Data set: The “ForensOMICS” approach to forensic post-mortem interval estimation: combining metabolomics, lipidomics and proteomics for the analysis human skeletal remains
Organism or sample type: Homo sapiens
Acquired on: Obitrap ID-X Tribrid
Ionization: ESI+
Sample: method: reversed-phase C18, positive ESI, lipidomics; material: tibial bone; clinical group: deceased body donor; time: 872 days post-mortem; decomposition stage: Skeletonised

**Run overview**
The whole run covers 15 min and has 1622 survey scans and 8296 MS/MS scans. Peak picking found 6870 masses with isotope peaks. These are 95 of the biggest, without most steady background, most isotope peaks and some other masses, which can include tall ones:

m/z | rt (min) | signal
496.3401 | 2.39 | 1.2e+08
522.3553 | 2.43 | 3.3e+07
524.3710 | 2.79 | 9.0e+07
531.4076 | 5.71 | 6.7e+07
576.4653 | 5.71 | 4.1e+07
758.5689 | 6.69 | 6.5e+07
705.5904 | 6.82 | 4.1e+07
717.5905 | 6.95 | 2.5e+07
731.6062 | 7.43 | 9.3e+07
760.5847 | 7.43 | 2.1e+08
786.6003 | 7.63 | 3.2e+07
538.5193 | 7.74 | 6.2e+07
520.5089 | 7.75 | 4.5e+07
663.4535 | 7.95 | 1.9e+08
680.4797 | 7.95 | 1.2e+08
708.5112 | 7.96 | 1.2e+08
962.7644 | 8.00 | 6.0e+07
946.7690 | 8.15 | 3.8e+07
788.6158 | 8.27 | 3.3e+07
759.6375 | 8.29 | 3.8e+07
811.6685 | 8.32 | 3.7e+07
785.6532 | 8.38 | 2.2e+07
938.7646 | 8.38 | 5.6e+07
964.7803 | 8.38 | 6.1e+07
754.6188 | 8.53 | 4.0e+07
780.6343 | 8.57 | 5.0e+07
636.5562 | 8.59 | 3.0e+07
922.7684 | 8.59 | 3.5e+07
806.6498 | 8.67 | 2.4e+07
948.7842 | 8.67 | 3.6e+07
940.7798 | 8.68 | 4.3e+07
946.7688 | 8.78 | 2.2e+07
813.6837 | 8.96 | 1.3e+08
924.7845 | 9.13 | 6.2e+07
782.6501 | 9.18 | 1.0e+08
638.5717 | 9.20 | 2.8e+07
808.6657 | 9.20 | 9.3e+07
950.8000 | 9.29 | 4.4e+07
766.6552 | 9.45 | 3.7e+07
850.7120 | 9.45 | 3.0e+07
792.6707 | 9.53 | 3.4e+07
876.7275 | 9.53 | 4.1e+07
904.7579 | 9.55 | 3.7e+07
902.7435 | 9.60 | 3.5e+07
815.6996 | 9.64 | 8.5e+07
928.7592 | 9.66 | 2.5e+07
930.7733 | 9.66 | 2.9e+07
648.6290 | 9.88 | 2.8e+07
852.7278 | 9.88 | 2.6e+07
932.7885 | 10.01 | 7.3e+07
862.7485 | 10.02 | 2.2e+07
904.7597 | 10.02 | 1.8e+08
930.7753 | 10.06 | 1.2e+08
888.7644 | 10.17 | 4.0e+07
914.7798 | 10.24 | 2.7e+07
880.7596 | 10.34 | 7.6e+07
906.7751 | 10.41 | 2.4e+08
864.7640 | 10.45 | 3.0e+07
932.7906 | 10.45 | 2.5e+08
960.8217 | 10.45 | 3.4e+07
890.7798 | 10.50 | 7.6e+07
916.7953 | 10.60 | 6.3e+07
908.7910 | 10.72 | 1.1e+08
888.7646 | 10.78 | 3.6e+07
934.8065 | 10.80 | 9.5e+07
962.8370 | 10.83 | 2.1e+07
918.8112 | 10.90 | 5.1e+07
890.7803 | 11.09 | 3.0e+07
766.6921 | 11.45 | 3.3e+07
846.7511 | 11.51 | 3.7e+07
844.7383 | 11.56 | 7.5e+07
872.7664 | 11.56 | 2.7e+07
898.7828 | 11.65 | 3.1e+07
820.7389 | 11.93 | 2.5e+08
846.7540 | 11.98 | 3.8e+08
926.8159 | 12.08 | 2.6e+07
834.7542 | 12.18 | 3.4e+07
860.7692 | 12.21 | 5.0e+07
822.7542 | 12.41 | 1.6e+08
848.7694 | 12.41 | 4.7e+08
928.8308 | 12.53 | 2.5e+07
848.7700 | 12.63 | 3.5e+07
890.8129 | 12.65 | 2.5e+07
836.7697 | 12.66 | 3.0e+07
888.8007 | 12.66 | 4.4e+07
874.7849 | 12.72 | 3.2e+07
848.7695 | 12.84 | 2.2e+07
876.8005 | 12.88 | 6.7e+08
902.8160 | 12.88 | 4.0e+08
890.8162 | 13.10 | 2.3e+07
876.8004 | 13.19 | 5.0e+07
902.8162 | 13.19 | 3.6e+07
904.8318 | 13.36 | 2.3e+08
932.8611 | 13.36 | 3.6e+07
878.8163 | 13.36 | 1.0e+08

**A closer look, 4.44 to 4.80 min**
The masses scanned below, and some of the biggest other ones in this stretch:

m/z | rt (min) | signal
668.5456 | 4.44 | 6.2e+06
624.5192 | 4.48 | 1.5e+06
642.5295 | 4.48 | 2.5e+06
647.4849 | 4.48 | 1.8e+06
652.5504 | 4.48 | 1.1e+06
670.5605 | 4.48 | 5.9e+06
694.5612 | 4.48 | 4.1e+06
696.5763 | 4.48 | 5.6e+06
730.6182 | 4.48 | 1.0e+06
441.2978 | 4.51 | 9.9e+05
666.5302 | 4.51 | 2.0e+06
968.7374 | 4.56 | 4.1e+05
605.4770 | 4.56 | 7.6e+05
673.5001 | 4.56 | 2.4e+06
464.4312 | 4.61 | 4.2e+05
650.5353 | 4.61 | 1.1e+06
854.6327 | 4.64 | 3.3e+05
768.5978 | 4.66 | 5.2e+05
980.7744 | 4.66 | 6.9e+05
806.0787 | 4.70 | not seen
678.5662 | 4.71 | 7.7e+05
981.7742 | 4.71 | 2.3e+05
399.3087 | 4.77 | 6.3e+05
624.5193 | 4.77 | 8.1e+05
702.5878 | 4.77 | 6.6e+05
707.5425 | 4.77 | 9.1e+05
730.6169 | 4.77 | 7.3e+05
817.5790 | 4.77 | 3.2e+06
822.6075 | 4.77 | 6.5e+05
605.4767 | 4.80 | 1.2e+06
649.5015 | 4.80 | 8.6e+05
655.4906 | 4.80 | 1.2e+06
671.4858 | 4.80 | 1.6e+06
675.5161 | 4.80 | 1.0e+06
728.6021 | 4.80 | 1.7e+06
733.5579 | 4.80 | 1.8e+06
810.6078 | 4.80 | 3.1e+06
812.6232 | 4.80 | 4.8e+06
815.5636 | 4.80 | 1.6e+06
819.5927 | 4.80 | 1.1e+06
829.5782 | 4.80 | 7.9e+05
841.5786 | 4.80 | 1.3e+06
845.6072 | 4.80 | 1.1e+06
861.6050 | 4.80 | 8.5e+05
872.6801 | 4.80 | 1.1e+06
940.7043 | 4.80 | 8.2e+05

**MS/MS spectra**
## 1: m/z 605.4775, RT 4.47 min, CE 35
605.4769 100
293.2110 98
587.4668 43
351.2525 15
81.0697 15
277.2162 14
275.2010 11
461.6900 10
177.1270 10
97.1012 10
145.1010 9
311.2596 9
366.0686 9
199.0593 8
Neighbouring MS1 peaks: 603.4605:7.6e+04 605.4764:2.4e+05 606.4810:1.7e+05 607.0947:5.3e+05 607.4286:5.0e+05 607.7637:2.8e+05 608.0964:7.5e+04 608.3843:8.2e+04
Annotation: Best ion formula, uncertain: C37H65O6+. A better scan would help confirm this.

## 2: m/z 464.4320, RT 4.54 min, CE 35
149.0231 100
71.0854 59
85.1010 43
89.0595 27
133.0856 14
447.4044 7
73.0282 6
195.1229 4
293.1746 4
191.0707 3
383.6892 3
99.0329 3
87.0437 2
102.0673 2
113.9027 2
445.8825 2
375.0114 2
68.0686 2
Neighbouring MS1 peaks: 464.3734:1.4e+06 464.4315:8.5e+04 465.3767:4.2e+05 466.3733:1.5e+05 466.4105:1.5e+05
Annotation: Best ion formula, uncertain: C26H58NO5+. A better scan would help confirm this. The spectrum may be mixed.

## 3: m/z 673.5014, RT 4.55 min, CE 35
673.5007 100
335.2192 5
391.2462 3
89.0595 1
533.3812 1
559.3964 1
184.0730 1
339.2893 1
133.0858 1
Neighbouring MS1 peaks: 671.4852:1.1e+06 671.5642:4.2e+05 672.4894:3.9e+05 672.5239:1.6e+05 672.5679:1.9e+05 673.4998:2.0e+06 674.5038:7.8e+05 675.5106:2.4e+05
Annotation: Best ion formula, uncertain: C39H70NaO7+.

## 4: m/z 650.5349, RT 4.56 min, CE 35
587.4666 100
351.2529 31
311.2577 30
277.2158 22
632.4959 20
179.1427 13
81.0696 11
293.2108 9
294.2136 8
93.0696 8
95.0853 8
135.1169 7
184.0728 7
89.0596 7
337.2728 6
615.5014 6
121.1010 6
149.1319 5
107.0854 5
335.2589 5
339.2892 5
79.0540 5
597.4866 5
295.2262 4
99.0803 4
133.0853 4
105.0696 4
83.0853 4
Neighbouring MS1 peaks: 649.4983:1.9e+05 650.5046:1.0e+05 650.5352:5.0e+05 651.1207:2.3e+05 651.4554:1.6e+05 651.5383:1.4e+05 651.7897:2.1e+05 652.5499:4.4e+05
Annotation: Likely formula C39H68O6 ([M+NH4]+, ion C39H72NO6+).

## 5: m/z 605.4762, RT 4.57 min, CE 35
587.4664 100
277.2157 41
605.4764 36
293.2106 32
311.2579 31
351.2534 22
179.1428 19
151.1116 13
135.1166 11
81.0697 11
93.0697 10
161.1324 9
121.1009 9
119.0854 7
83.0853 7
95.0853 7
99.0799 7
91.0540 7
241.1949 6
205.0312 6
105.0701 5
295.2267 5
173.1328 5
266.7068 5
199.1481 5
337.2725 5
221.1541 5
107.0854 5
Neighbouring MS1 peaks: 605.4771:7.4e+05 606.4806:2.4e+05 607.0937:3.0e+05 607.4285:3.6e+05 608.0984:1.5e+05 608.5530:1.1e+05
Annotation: Composition C37H65O6+; not identified further. Likely class: Glycerolipids.

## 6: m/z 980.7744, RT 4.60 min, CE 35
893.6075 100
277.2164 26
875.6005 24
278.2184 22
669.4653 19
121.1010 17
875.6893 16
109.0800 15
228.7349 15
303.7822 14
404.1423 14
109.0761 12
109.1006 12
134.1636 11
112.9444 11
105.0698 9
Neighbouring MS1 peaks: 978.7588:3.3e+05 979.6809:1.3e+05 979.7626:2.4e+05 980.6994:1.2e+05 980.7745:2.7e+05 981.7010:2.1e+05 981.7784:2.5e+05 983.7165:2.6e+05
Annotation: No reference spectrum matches. No formula scored well. Low-mass fragments fit 109.1006 C8H13+, 109.0761 C6H9N2+, 105.0698 C8H9+.

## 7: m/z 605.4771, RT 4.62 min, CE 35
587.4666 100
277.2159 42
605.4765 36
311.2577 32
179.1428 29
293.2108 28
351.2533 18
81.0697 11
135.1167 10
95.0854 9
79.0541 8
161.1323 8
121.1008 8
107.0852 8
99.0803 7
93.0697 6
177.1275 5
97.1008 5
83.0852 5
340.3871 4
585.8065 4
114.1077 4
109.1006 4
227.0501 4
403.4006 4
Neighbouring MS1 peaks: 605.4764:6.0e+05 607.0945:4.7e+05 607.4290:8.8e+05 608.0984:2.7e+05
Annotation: Composition C37H65O6+; not identified further.

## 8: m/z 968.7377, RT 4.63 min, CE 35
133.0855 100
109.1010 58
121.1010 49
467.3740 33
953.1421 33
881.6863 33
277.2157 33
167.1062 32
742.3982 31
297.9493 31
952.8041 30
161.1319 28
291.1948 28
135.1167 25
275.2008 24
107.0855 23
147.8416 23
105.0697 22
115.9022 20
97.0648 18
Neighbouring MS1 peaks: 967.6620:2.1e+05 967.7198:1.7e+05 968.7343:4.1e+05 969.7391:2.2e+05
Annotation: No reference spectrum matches. No formula scored well. Low-mass fragments fit 161.1319 C12H17+, 109.1010 C8H13+, 107.0855 C8H11+, 105.0697 C8H9+, 97.0648 C6H9O+.

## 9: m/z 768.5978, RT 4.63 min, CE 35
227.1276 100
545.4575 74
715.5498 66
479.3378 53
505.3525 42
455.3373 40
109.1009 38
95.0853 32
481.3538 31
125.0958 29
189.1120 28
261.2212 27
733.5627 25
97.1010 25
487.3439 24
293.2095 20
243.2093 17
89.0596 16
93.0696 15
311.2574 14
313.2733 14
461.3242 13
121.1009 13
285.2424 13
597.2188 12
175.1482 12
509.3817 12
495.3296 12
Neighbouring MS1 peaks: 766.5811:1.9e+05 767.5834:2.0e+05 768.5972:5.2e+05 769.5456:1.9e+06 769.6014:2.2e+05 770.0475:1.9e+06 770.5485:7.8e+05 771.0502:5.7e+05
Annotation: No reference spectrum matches. No formula scored well. Low-mass fragments fit 125.0958 C8H13O+, 109.1009 C8H13+, 97.1010 C7H13+, 95.0853 C7H11+, 89.0596 C4H9O2+.

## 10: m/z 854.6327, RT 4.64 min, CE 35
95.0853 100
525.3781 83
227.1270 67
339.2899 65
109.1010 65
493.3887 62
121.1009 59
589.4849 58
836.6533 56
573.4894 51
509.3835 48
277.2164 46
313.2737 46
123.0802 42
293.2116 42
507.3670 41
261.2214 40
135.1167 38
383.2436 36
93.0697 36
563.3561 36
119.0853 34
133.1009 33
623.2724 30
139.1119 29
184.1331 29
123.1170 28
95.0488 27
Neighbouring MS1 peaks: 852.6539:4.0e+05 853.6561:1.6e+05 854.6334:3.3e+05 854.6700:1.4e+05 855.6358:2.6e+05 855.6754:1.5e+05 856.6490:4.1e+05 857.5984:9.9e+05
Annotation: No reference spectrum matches. No formula scored well. Low-mass fragments fit 123.0802 C8H11O+, 119.0853 C9H11+, 109.1010 C8H13+, 95.0853 C7H11+, 93.0697 C7H9+.

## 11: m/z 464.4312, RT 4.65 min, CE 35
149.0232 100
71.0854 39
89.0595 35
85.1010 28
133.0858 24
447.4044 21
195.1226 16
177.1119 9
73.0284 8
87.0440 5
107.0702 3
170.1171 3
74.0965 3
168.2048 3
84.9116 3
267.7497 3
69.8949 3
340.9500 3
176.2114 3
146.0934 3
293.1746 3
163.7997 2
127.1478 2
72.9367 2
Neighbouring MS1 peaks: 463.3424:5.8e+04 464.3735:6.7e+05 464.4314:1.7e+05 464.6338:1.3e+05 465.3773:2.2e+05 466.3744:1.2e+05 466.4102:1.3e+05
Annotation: Composition C26H58NO5+; not identified further. A better scan would help confirm this. The spectrum may be mixed.

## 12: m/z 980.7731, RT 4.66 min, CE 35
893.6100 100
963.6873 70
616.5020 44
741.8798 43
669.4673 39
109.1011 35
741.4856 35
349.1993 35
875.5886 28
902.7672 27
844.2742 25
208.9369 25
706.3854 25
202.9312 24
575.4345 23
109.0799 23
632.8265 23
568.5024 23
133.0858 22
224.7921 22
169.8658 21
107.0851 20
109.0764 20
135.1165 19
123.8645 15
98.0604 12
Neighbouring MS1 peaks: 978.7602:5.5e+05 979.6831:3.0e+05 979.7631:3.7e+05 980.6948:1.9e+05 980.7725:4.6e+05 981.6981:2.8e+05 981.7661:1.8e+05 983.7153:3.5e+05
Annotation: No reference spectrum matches. No formula scored well. Low-mass fragments fit 109.1011 C8H13+, 109.0764 C6H9N2+, 107.0851 C8H11+, 98.0604 C5H8NO+.

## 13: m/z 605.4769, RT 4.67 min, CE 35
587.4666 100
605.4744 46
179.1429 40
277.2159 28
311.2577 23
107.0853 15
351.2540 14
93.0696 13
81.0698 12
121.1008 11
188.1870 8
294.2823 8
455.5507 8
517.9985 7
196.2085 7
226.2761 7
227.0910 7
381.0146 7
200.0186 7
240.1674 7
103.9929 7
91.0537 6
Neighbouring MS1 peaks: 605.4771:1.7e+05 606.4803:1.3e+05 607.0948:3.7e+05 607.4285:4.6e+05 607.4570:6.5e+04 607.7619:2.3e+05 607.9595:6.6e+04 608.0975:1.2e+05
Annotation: Composition C37H65O6+; not identified further.

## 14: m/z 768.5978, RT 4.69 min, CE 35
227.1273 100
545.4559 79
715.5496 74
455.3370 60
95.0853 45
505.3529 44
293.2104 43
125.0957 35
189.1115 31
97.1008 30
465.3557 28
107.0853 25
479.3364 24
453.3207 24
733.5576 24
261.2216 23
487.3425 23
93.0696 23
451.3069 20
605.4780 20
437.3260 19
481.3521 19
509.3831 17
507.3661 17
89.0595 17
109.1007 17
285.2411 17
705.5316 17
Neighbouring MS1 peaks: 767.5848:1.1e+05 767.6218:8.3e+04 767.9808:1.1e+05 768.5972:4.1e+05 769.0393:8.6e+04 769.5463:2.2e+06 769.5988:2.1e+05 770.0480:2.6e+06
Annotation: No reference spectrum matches. No formula scored well. Precursor loses H2O + NH3 to 733.5576. Low-mass fragments fit 125.0957 C8H13O+, 107.0853 C8H11+, 97.1008 C7H13+, 95.0853 C7H11+, 93.0696 C7H9+.

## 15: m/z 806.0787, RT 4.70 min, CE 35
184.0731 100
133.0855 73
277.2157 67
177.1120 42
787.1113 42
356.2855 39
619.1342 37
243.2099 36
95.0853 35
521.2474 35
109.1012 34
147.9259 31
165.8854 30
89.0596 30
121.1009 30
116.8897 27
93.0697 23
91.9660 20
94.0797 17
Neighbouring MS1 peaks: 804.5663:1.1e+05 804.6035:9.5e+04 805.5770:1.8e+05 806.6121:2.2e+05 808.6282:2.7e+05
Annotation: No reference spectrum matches. No formula scored well. Low-mass fragments fit 109.1012 C8H13+, 95.0853 C7H11+, 93.0697 C7H9+, 89.0596 C4H9O2+.

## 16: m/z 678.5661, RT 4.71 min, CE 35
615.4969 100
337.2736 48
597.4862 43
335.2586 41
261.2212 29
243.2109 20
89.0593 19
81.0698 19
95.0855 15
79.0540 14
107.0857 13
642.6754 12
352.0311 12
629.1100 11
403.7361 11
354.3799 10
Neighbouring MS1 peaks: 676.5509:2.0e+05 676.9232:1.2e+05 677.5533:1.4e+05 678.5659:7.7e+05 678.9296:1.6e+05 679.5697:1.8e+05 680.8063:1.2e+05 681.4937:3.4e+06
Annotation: Likely formula C41H72O6 ([M+NH4]+, ion C41H76NO6+).

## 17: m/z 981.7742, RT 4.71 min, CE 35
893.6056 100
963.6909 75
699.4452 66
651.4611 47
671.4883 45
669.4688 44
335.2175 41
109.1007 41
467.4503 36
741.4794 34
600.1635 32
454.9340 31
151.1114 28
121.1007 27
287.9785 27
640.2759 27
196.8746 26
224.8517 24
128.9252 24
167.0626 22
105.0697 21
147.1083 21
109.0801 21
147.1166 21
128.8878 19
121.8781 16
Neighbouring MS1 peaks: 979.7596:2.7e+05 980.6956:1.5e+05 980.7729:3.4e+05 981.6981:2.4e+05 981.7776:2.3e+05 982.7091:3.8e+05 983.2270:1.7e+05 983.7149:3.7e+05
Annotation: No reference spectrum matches. No formula scored well. Low-mass fragments fit 151.1114 C10H15O+, 147.1166 C11H15+, 109.1007 C8H13+, 105.0697 C8H9+. The spectrum may be mixed.

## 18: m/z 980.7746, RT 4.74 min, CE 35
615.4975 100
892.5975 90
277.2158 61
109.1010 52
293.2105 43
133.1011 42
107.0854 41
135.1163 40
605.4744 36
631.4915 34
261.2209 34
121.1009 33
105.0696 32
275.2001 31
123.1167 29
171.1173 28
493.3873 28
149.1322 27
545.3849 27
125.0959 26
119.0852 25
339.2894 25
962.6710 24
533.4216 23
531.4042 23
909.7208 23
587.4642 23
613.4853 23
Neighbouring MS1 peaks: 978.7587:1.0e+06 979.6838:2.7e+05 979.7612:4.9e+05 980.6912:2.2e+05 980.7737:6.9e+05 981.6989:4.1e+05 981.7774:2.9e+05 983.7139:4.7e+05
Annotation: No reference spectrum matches. No formula scored well. Low-mass fragments fit 171.1173 C13H15+, 123.1167 C9H15+, 109.1010 C8H13+, 107.0854 C8H11+, 105.0696 C8H9+.

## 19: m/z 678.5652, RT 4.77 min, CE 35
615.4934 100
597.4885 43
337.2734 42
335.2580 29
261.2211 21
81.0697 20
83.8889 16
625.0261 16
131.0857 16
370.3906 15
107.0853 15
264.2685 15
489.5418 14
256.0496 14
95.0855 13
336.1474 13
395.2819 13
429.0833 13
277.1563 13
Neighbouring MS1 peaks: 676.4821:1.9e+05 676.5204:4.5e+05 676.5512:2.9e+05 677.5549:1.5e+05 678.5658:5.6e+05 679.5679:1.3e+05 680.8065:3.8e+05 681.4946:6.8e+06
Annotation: Best ion formula, uncertain: C41H76NO6+. A better scan would help confirm this.

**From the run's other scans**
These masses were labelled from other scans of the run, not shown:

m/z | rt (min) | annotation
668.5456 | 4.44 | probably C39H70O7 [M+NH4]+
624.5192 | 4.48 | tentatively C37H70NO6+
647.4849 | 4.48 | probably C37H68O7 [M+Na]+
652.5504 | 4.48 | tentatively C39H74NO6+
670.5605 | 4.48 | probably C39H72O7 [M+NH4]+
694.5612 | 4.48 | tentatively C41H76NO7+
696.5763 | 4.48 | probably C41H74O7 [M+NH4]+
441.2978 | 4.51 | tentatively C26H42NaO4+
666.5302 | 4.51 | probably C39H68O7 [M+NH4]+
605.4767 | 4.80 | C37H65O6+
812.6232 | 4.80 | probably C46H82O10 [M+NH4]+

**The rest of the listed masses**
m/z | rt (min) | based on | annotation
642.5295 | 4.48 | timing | probably [M+NH4]+ of the molecule that gives 647.4849 (C37H68O7)
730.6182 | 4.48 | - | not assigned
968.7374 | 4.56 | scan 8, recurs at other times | not assigned (perhaps background, or a peak's tail)
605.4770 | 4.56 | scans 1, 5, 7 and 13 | tentatively C37H65O6+
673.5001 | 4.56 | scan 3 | tentatively C39H70NaO7+
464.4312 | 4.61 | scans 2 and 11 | tentatively C26H58NO5+ (the spectrum may be mixed)
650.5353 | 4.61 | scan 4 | probably C39H68O6 [M+NH4]+
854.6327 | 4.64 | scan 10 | not assigned
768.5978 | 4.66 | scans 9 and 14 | not assigned
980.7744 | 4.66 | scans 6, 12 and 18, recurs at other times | not assigned (perhaps background, or a peak's tail)
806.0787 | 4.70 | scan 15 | not assigned
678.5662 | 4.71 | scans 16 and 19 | probably C41H72O6 [M+NH4]+
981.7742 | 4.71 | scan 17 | not assigned
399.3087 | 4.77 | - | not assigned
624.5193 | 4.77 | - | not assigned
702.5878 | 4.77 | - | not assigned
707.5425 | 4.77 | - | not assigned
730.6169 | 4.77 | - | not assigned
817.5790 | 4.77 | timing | probably [M+Na]+ of the molecule that gives 812.6232 (C46H82O10)
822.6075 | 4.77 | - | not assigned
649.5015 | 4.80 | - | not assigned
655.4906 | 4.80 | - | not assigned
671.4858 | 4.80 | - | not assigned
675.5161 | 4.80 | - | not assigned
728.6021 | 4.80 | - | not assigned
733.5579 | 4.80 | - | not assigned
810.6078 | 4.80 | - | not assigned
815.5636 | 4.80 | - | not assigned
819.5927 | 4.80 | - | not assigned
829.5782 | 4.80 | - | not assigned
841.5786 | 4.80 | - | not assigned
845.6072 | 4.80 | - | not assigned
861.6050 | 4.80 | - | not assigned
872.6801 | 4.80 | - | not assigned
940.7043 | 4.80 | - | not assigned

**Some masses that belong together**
- At 4.48 min, 2 masses probably come from one molecule, C37H68O7: 647.4849 [M+Na]+ and 642.5295 [M+NH4]+.
- At 4.80 min, 2 masses probably come from one molecule, C46H82O10: 812.6232 [M+NH4]+ and 817.5790 [M+Na]+.